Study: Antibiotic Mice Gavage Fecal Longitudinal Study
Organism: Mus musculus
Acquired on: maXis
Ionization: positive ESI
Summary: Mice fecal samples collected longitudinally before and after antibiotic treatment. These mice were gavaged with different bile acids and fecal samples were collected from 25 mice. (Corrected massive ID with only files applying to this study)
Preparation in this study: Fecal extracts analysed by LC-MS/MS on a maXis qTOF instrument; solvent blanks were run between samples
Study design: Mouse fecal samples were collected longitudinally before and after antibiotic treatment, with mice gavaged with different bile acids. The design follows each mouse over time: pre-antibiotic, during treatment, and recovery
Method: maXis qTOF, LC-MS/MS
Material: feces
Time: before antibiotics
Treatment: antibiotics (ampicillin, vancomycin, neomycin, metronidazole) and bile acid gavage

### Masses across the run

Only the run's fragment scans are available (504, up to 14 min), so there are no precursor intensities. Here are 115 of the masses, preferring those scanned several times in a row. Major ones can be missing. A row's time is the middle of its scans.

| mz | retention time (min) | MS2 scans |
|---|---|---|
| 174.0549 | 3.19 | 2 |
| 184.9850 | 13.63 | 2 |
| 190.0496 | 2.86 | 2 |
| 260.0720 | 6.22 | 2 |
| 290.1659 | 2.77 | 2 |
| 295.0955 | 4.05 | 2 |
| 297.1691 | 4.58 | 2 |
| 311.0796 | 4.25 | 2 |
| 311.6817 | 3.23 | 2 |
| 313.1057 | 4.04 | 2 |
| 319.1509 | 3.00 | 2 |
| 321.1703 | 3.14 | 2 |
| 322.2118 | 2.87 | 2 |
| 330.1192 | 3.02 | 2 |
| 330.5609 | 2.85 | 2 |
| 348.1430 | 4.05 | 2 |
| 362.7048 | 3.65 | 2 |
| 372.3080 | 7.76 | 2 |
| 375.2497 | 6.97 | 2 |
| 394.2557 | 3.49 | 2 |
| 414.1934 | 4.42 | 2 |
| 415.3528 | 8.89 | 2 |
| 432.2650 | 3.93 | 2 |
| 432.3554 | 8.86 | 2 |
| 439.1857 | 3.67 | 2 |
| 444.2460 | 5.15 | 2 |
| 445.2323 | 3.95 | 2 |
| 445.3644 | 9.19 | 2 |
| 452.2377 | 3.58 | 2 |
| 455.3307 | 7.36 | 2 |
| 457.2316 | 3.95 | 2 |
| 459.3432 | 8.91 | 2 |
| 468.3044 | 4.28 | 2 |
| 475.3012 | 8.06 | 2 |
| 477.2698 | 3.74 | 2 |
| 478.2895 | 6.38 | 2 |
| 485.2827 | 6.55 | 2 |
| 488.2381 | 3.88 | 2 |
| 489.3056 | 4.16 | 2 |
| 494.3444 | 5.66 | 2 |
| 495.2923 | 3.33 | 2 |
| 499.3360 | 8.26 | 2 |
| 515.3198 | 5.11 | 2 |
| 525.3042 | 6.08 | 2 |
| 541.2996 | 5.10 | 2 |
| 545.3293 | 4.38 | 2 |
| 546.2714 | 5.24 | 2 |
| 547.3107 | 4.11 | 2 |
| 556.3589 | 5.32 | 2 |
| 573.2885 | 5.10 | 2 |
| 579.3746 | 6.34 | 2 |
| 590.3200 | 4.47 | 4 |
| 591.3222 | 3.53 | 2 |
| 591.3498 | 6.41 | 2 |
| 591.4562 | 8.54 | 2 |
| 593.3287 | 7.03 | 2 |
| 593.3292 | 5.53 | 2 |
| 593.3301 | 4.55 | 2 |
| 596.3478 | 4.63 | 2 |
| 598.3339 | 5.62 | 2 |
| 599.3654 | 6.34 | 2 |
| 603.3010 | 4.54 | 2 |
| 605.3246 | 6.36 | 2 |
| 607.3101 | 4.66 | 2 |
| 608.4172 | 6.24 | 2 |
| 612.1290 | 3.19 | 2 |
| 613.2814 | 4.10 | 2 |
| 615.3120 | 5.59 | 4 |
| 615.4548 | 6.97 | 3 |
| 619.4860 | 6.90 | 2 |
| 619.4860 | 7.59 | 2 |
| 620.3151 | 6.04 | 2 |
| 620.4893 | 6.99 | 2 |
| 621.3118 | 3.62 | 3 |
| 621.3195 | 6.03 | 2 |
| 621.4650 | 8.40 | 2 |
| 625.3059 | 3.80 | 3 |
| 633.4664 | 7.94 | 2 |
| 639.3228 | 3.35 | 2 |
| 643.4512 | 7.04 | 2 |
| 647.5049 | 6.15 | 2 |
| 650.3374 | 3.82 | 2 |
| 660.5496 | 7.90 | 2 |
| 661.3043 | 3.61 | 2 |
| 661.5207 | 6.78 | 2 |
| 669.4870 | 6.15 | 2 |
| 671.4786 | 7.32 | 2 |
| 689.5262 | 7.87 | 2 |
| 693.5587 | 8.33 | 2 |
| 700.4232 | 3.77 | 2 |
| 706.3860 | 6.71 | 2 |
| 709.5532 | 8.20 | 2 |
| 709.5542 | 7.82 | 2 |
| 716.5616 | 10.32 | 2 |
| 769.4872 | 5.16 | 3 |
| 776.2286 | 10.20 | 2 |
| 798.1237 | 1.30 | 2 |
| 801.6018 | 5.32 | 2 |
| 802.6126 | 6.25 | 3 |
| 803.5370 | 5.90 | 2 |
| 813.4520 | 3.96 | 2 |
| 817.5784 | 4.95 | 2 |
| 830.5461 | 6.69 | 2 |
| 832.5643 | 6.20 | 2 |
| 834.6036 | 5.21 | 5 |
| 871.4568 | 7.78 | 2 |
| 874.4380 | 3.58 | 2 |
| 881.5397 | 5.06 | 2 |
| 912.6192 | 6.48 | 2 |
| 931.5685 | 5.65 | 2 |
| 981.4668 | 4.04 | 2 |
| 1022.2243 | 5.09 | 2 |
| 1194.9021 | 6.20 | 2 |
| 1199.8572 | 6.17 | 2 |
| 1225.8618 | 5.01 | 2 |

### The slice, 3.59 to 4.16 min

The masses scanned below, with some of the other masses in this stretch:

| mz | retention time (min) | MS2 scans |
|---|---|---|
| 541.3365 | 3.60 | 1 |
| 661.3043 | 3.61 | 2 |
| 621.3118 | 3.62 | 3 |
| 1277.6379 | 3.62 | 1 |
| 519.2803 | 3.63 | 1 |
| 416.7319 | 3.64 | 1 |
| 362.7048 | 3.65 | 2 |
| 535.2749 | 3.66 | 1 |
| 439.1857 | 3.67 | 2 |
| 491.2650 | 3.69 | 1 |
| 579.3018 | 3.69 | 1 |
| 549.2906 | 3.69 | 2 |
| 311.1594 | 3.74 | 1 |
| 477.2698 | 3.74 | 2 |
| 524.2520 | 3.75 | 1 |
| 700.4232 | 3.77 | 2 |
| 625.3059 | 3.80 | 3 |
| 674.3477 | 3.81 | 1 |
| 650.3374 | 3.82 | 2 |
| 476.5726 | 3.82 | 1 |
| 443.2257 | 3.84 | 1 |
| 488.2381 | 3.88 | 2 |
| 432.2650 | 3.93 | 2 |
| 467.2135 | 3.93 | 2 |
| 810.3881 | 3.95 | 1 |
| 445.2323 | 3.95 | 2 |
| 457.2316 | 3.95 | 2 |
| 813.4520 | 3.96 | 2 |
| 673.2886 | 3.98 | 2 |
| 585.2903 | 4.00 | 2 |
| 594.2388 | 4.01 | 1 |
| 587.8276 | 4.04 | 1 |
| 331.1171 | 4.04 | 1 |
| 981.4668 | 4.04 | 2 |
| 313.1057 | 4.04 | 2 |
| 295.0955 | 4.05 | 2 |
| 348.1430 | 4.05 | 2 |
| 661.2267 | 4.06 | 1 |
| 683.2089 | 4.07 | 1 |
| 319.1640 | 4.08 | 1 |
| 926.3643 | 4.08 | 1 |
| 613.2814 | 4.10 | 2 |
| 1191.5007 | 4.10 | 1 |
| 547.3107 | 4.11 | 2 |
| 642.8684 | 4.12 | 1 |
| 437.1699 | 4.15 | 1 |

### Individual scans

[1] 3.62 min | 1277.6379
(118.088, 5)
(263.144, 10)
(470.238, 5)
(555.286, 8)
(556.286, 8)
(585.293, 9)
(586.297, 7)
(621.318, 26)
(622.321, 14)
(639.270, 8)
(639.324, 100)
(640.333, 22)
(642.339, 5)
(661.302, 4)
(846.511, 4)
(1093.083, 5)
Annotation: Best ion formula, uncertain: C60H93N8O22+. Another ion of the same compound would help confirm this. Much of the strong signal is not assigned to this ion.

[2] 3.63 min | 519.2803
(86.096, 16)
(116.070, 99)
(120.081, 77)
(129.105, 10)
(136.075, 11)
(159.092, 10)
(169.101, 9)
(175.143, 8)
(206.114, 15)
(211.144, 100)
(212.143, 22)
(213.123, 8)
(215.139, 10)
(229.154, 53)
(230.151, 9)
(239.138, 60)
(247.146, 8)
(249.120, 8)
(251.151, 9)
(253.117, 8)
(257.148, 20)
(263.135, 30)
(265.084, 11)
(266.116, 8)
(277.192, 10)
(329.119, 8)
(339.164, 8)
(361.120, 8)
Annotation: Best ion formula, uncertain: C26H39N4O7+.
Peaks: 86.096 C5H12N+ | 116.070 C5H10NO2+ | 120.081 C8H10N+ | 136.075 C8H10NO+ | 159.092 C10H11N2+ | 169.101 C13H13+ | 175.143 C8H19N2O2+ | 206.114 C7H16N3O4+ | 211.144 C11H19N2O2+ | 212.143 C15H18N+ | 213.123 C10H17N2O3+ | 215.139 C10H19N2O3+ | 229.154 C11H21N2O3+ | 239.138 C12H19N2O3+ | 249.120 C8H17N4O5+ | 253.117 C12H17N2O4+ | 257.148 C12H21N2O4+ | 263.135 C9H19N4O5+ | 277.192 C16H25N2O2+

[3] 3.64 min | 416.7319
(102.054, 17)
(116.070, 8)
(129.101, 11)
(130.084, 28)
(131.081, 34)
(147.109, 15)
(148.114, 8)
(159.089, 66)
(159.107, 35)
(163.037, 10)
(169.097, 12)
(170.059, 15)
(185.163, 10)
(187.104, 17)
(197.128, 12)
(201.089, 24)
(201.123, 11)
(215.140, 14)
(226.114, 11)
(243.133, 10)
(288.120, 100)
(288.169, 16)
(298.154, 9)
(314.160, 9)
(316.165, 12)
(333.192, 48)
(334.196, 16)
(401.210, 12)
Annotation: Fragments with one fitting formula: 131.081 C5H11N2O2+, 116.070 C5H10NO2+, 102.054 C4H8NO2+.

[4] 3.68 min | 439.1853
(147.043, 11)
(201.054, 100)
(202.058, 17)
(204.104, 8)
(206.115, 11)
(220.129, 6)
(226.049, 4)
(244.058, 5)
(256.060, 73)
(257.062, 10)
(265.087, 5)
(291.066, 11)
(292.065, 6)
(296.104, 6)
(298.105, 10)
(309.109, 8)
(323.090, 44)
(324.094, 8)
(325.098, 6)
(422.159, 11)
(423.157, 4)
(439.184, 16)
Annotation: C24H27N2O6+; most likely C24H26N2O6 as [M+H]+. No structure assigned.
Peaks: 147.043 C9H7O2+ | 201.054 C12H9O3+ | 226.049 C13H8NO3+ | 256.060 C14H10NO4+ (loss of C10H17NO2) | 291.066 C18H11O4+ (loss of C6H16N2O2) | 309.109 C14H17N2O6+ (loss of C10H10) | 323.090 C19H15O5+ (loss of C5H12N2O) | 325.098 C21H13N2O2+ | 422.159 C24H24NO6+ (loss of NH3) | 423.157 C23H23N2O6+ (loss of CH4) | 439.184 C24H27N2O6+ precursor

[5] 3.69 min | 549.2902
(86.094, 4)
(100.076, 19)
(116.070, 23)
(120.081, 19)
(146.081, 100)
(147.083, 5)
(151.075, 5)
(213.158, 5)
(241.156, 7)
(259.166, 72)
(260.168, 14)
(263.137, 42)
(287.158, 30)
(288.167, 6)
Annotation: Best ion formula, uncertain: C27H41N4O8+.
Peaks: 100.076 C5H10NO+ | 116.070 C5H10NO2+ | 120.081 C8H10N+ | 146.081 C6H12NO3+ | 151.075 C9H11O2+ | 213.158 C11H21N2O2+ | 259.166 C12H23N2O4+ | 287.158 C13H23N2O5+

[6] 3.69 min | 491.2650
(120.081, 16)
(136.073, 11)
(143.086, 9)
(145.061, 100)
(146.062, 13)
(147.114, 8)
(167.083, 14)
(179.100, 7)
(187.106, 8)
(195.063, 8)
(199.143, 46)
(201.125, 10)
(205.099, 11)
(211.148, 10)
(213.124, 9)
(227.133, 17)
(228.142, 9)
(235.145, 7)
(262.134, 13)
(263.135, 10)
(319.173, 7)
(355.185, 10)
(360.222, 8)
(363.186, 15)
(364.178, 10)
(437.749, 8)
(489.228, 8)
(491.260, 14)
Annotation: Best ion formula, uncertain: C28H35N4O4+.
Peaks: 120.081 C8H10N+ | 143.086 C11H11+ | 145.061 C5H9N2O3+ | 199.143 C10H19N2O2+ | 211.148 C16H19+ | 213.124 C10H17N2O3+ | 235.145 C13H19N2O2+ | 262.134 C17H16N3+ | 363.186 C26H23N2+ | 491.260 C28H35N4O4+ precursor

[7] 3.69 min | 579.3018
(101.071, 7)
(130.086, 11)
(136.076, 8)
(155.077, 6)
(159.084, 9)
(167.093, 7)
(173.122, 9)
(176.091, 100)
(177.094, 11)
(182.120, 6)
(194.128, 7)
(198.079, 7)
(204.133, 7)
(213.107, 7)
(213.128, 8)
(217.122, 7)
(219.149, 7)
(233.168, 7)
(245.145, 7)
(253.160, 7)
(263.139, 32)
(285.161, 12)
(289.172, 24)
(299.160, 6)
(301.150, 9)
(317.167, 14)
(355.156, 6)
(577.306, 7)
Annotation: Fragments with one fitting formula: 136.076 C8H10NO+, 130.086 C6H12NO2+, 101.071 C4H9N2O+.

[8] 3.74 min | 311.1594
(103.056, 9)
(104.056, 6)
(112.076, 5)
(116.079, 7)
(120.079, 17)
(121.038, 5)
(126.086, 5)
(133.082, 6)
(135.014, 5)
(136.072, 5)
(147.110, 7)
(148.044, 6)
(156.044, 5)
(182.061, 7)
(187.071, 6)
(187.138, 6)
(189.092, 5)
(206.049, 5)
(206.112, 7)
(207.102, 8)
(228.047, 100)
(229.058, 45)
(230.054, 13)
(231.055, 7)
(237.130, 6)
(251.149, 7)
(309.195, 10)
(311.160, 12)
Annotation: Best ion formula, uncertain: C15H23N2O5+. This scan alone may not settle the call. Much of the strong signal is not assigned to this ion.

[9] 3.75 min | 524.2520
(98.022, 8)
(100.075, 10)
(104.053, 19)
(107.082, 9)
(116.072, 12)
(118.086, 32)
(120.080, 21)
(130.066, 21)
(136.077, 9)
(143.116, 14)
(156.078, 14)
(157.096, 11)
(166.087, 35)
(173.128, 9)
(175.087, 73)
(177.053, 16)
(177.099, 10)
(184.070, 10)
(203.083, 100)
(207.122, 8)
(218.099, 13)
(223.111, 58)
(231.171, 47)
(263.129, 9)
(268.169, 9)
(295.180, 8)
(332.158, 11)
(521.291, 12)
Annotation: Fragments with one fitting formula: 120.080 C8H10N+, 118.086 C5H12NO2+.

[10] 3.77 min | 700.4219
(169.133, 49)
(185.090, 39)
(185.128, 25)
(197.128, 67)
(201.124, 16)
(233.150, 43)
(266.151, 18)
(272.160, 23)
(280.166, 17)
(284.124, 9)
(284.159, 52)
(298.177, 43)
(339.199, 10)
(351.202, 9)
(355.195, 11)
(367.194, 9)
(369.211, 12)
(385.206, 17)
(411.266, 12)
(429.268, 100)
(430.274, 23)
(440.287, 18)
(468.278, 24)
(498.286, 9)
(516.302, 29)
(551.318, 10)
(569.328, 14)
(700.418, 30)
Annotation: Best ion formula, uncertain: C32H58N7O10+.
Peaks: 169.133 C9H17N2O+ | 185.090 C6H11N5O2+• | 185.128 C9H17N2O2+ | 197.128 C10H17N2O2+ | 201.124 C9H17N2O3+ | 280.166 C14H22N3O3+ | 284.159 C13H22N3O4+ | 516.302 C23H42N5O8+ (loss of C9H16N2O2) | 700.418 C32H58N7O10+ precursor

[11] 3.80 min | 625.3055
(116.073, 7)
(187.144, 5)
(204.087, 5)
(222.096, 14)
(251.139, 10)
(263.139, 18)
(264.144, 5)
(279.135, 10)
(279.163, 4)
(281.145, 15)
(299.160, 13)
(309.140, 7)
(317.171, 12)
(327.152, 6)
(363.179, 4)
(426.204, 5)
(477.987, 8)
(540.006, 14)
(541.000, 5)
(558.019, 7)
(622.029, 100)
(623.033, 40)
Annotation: C29H45N4O11+; most likely C29H44N4O11 as [M+H]+. No structure assigned. Much of the strong signal is not assigned to this ion.

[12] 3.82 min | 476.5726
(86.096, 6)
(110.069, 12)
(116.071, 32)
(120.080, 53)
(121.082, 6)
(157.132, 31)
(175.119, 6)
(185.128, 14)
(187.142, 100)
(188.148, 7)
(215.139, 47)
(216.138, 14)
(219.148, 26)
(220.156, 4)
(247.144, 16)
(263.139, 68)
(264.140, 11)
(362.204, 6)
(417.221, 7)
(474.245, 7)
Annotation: Fragments with one fitting formula: 120.080 C8H10N+, 116.071 C5H10NO2+, 86.096 C5H12N+.

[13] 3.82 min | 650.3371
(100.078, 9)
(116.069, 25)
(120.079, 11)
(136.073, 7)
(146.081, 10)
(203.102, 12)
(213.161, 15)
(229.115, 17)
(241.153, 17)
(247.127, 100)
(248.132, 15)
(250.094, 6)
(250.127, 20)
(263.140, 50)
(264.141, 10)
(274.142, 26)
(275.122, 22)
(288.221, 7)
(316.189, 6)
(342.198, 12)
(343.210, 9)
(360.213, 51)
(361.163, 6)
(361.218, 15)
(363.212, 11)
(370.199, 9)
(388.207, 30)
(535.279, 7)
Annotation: C31H48N5O10+; most likely C31H47N5O10 as [M+H]+. No structure assigned. Class: Carboxylic acids and derivatives.
Peaks: 146.081 C6H12NO3+ | 203.102 C8H15N2O4+ | 229.115 C5H17N4O6+ | 241.153 C10H19N5O2+• | 250.094 C10H12N5O3+ | 263.140 C14H19N2O3+ | 343.210 C18H31O6+ | 360.213 C16H30N3O6+ | 361.163 C20H25O6+ | 388.207 C17H30N3O7+

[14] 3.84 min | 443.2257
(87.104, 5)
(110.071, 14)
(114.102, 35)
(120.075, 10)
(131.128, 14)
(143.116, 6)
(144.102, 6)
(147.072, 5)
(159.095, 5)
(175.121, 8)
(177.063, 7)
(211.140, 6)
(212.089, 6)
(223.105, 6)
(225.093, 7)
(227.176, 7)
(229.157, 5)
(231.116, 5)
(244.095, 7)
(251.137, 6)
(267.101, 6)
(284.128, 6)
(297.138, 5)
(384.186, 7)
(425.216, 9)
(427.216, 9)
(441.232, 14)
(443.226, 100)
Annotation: Best ion formula, uncertain: C23H31N4O5+. This scan alone may not settle the call.
Peaks: 110.071 C5H8N3+ | 114.102 C5H12N3+ | 131.128 C5H15N4+ | 144.102 C7H14NO2+ | 211.140 C6H19N4O4+ | 212.089 C8H12N4O3+• | 227.176 C12H23N2O2+ | 231.116 C18H15+ | 267.101 C17H15O3+ (loss of C6H16N4O2) | 284.128 C17H18NO3+ (loss of C6H13N3O2) | 297.138 C21H17N2+ | 425.216 C23H29N4O4+ (loss of H2O) | 443.226 C23H31N4O5+ precursor

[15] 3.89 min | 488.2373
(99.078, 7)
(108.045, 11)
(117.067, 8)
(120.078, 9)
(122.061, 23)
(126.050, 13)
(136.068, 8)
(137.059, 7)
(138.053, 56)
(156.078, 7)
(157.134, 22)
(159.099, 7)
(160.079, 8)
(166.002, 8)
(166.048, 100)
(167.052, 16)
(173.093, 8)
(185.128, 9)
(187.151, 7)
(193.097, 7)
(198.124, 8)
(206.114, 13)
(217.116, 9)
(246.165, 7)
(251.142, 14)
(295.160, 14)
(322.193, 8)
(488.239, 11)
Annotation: Fragments with one fitting formula: 157.134 C8H17N2O+, 122.061 C7H8NO+, 108.045 C6H6NO+.

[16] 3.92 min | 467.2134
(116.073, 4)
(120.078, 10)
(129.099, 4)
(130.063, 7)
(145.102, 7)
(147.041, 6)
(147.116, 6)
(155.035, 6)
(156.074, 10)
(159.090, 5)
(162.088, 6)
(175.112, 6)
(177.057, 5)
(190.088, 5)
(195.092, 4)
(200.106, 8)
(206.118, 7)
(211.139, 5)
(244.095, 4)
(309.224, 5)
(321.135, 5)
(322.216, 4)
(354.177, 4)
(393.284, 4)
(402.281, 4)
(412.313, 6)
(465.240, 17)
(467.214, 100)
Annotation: C24H32N2NaO6+; most likely C24H32N2O6 as [M+Na]+. No structure assigned. Another ion of the same compound would help confirm this.
Peaks: 120.078 C6H11NNa+ | 130.063 C7H9NNa+ | 145.102 C11H13+ | 147.041 C7H8NaO2+ | 147.116 C11H15+ | 159.090 C10H11N2+ | 162.088 C8H13NNaO+ | 175.112 C12H15O+ | 177.057 C13H7N+• | 195.092 C13H11N2+ | 200.106 C13H14NO+ | 206.118 C12H16NO2+ | 322.216 C22H28NO+ (loss of C2H4NNaO5) | 467.214 C24H32N2NaO6+ precursor

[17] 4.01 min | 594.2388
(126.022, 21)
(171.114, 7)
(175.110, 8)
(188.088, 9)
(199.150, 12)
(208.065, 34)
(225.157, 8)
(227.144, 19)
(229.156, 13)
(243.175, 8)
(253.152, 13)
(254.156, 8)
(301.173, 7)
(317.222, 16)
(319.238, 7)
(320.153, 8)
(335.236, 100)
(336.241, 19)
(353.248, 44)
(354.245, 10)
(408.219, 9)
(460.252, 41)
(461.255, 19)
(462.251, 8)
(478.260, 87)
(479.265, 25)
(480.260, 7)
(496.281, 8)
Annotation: C26H44NO10S2+; most likely C26H43NO10S2 as [M+H]+. No structure assigned.
Chance of each structure for C26H43NO10S2 [M+H]+: CC(CCC(=O)NCCS(=O)(=O)O)C1CCC2C3C(=O)CC4CC(OS(=O)(=O)O)CCC4(C)C3CC(O)C12C (in silico) (4%) | CC(CCC(=O)NCCS(=O)(=O)O)C1CCC2C3C(OS(=O)(=O)O)CC4CC(=O)CCC4(C)C3CC(O)C12C (in silico) (3%) | CC(CCC(=O)NCCS(=O)(=O)O)C1CCC2C3C(O)CC4CC(=O)CCC4(C)C3CC(OS(=O)(=O)O)C12C (in silico) (3%) | other (90%)
Peaks: 126.022 C2H8NO3S+ | 199.150 C12H23S+ | 227.144 C16H19O+ | 243.175 C17H23O+ | 254.156 C14H24NOS+ | 320.153 C14H26NO5S+ | 335.236 C24H31O+ | 353.248 C24H33O2+ | 354.245 C20H36NO2S+ | 462.251 C22H40NO7S+ (loss of C4H4O3S)

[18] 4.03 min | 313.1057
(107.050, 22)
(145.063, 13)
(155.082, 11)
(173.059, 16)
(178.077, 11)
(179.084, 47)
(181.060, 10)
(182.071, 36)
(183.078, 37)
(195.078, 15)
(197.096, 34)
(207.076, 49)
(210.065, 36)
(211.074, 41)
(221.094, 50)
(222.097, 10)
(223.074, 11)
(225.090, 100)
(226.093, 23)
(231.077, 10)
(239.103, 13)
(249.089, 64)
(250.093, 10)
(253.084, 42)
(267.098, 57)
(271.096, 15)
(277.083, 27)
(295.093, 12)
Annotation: The ion is C18H17O5+. This scan alone may not settle the call.

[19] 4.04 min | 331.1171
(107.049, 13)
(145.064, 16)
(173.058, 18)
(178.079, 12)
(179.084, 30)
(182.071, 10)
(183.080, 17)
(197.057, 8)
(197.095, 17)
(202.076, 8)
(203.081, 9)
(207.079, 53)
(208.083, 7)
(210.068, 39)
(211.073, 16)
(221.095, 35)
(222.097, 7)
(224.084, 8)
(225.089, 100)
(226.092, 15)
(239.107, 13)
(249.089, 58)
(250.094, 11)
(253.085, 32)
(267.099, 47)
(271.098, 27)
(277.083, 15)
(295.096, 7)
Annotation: C18H19O6+; most likely C18H18O6 as [M+H]+. No structure assigned.
Peaks: 107.049 C7H7O+ | 145.064 C10H9O+ (loss of C8H10O5) | 178.079 C14H10+• | 179.084 C14H11+ (loss of C4H8O6) | 182.071 C13H10O+• | 183.080 C13H11O+ (loss of C5H8O5) | 197.095 C14H13O+ (loss of C4H6O5) | 207.079 C15H11O+ (loss of C3H8O5) | 210.068 C14H10O2+• | 221.095 C16H13O+ (loss of C2H6O5) | 239.107 C16H15O2+ (loss of C2H4O4) | 249.089 C17H13O2+ | 253.085 C16H13O3+ (loss of C2H6O3) | 295.096 C18H15O4+ (loss of 2 H2O)

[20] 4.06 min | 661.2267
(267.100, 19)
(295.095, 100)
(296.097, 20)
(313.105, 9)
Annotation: Best ion formula, uncertain: C36H37O12+.
Peaks: 267.100 C17H15O3+ | 295.095 C18H15O4+ | 313.105 C18H17O5+

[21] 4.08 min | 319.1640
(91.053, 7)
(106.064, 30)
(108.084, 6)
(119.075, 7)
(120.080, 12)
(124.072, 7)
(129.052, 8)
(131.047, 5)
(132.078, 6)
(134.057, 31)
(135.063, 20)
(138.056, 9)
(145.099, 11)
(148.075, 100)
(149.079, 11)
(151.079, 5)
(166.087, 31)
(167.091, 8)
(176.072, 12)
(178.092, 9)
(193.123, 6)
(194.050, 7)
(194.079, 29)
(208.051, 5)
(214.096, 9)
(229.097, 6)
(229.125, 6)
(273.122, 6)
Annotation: Best ion formula, uncertain: C17H23N2O4+. This scan alone may not settle the call.

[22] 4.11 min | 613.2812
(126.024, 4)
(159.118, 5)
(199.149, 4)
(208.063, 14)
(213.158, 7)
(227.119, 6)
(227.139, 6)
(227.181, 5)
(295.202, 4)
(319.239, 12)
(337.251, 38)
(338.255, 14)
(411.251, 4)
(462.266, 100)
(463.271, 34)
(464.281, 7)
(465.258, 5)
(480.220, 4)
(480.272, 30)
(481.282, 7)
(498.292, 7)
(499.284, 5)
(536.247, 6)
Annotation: Tentatively 3-Sulfocholyltaurine, CC(CCC(=O)NCCS(=O)(=O)O)C1CCC2C3C(O)CC4CC(OS(=O)(=O)O)CCC4(C)C3CC(O)C12C or a related isomer (C26H45NO10S2, [M+NH4]+). Class: Steroids and steroid derivatives.
Chance of each structure for C26H45NO10S2 [M+NH4]+: 3-Sulfocholyltaurine, CC(CCC(=O)NCCS(=O)(=O)O)C1CCC2C3C(O)CC4CC(OS(=O)(=O)O)CCC4(C)C3CC(O)C12C (28%) | CC(CCC(=O)NCCS(=O)(=O)O)C1CCC2C3C(OS(=O)(=O)O)CC4CC(O)CCC4(C)C3CC(O)C12C (14%) | CC(CCC(=O)NCCS(=O)(=O)O)C1CCC2C3C(O)CC4CC(O)CCC4(C)C3CC(OS(=O)(=O)O)C12C (in silico) (3%) | other (55%)
Peaks: 208.063 C7H14NO4S+ | 227.119 C14H15N2O+ | 227.139 C11H19N2O3+ | 295.202 C16H27N2O3+ | 319.239 C19H31N2O2+ | 481.282 C23H45O8S+ (loss of C3H4N2O2S) | 498.292 C23H48NO6S2+ (loss of C3HNO4)

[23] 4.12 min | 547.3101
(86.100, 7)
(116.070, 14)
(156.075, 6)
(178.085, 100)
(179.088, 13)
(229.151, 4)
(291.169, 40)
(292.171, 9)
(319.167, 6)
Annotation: C28H43N4O7+; most likely C28H42N4O7 as [M+H]+. No structure assigned.
Peaks: 116.070 C5H10NO2+ | 178.085 C10H12NO2+ | 291.169 C16H23N2O3+

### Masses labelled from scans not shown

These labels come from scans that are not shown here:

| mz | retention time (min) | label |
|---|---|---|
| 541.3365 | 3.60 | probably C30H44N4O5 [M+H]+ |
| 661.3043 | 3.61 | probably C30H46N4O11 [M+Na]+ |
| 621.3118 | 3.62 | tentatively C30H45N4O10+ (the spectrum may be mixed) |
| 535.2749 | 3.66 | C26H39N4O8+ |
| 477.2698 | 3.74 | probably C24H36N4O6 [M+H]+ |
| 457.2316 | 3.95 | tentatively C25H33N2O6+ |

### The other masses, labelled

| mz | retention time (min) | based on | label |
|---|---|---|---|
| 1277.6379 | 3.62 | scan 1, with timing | probably [2M+H]+ of the molecule that gives 661.3043 (C30H46N4O11) |
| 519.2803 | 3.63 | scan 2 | tentatively C26H39N4O7+ |
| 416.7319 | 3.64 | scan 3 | not assigned |
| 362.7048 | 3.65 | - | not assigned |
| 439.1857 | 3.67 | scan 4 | probably C24H26N2O6 [M+H]+ |
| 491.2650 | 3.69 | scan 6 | tentatively C28H35N4O4+ |
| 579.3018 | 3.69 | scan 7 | not assigned |
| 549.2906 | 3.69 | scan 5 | tentatively C27H41N4O8+ |
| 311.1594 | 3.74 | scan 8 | tentatively C15H23N2O5+ (the spectrum may be mixed) |
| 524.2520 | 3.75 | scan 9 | not assigned |
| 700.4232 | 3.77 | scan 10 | tentatively C32H58N7O10+ |
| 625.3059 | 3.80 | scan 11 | probably C29H44N4O11 [M+H]+ (the spectrum may be mixed) |
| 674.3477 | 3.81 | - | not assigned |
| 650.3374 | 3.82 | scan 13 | probably C31H47N5O10 [M+H]+ |
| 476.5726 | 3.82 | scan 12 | not assigned |
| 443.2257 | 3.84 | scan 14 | tentatively C23H31N4O5+ |
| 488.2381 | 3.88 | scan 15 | not assigned |
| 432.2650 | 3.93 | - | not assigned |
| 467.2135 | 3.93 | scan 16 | probably C24H32N2O6 [M+Na]+ |
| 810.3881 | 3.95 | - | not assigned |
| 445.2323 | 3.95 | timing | probably [M+H]+ of the molecule that gives 467.2135 (C24H32N2O6) |
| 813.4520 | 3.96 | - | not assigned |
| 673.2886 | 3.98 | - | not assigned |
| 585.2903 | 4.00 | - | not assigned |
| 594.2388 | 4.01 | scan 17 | probably C26H43NO10S2 [M+H]+ |
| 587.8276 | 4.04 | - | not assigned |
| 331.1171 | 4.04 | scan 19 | probably C18H18O6 [M+H]+ |
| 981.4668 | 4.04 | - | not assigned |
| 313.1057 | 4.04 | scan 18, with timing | probably [M+H-H2O]+ of the molecule that gives 331.1171 (C18H18O6) |
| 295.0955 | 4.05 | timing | probably [M+H-2H2O]+ of the molecule that gives 331.1171 (C18H18O6) |
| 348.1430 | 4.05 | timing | probably [M+NH4]+ of the molecule that gives 331.1171 (C18H18O6) |
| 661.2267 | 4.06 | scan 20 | tentatively C36H37O12+ |
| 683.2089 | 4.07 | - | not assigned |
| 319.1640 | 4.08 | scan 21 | tentatively C17H23N2O4+ |
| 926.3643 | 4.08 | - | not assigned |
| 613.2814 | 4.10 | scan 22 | tentatively 3-Sulfocholyltaurine or an isomer, C26H45NO10S2 [M+NH4]+ |
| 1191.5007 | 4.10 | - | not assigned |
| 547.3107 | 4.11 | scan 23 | probably C28H42N4O7 [M+H]+ |
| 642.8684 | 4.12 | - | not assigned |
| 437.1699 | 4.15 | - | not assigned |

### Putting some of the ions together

- At 3.61 min, 2 masses probably come from one molecule, C30H46N4O11: 661.3043 [M+Na]+ and 1277.6379 [2M+H]+.
- At 3.93 min, 2 masses probably come from one molecule, C24H32N2O6: 467.2135 [M+Na]+ and 445.2323 [M+H]+.
- At 4.04 min, 4 masses probably come from one molecule, C18H18O6: 331.1171 [M+H]+, 348.1430 [M+NH4]+, 313.1057 [M+H-H2O]+ and 295.0955 [M+H-2H2O]+.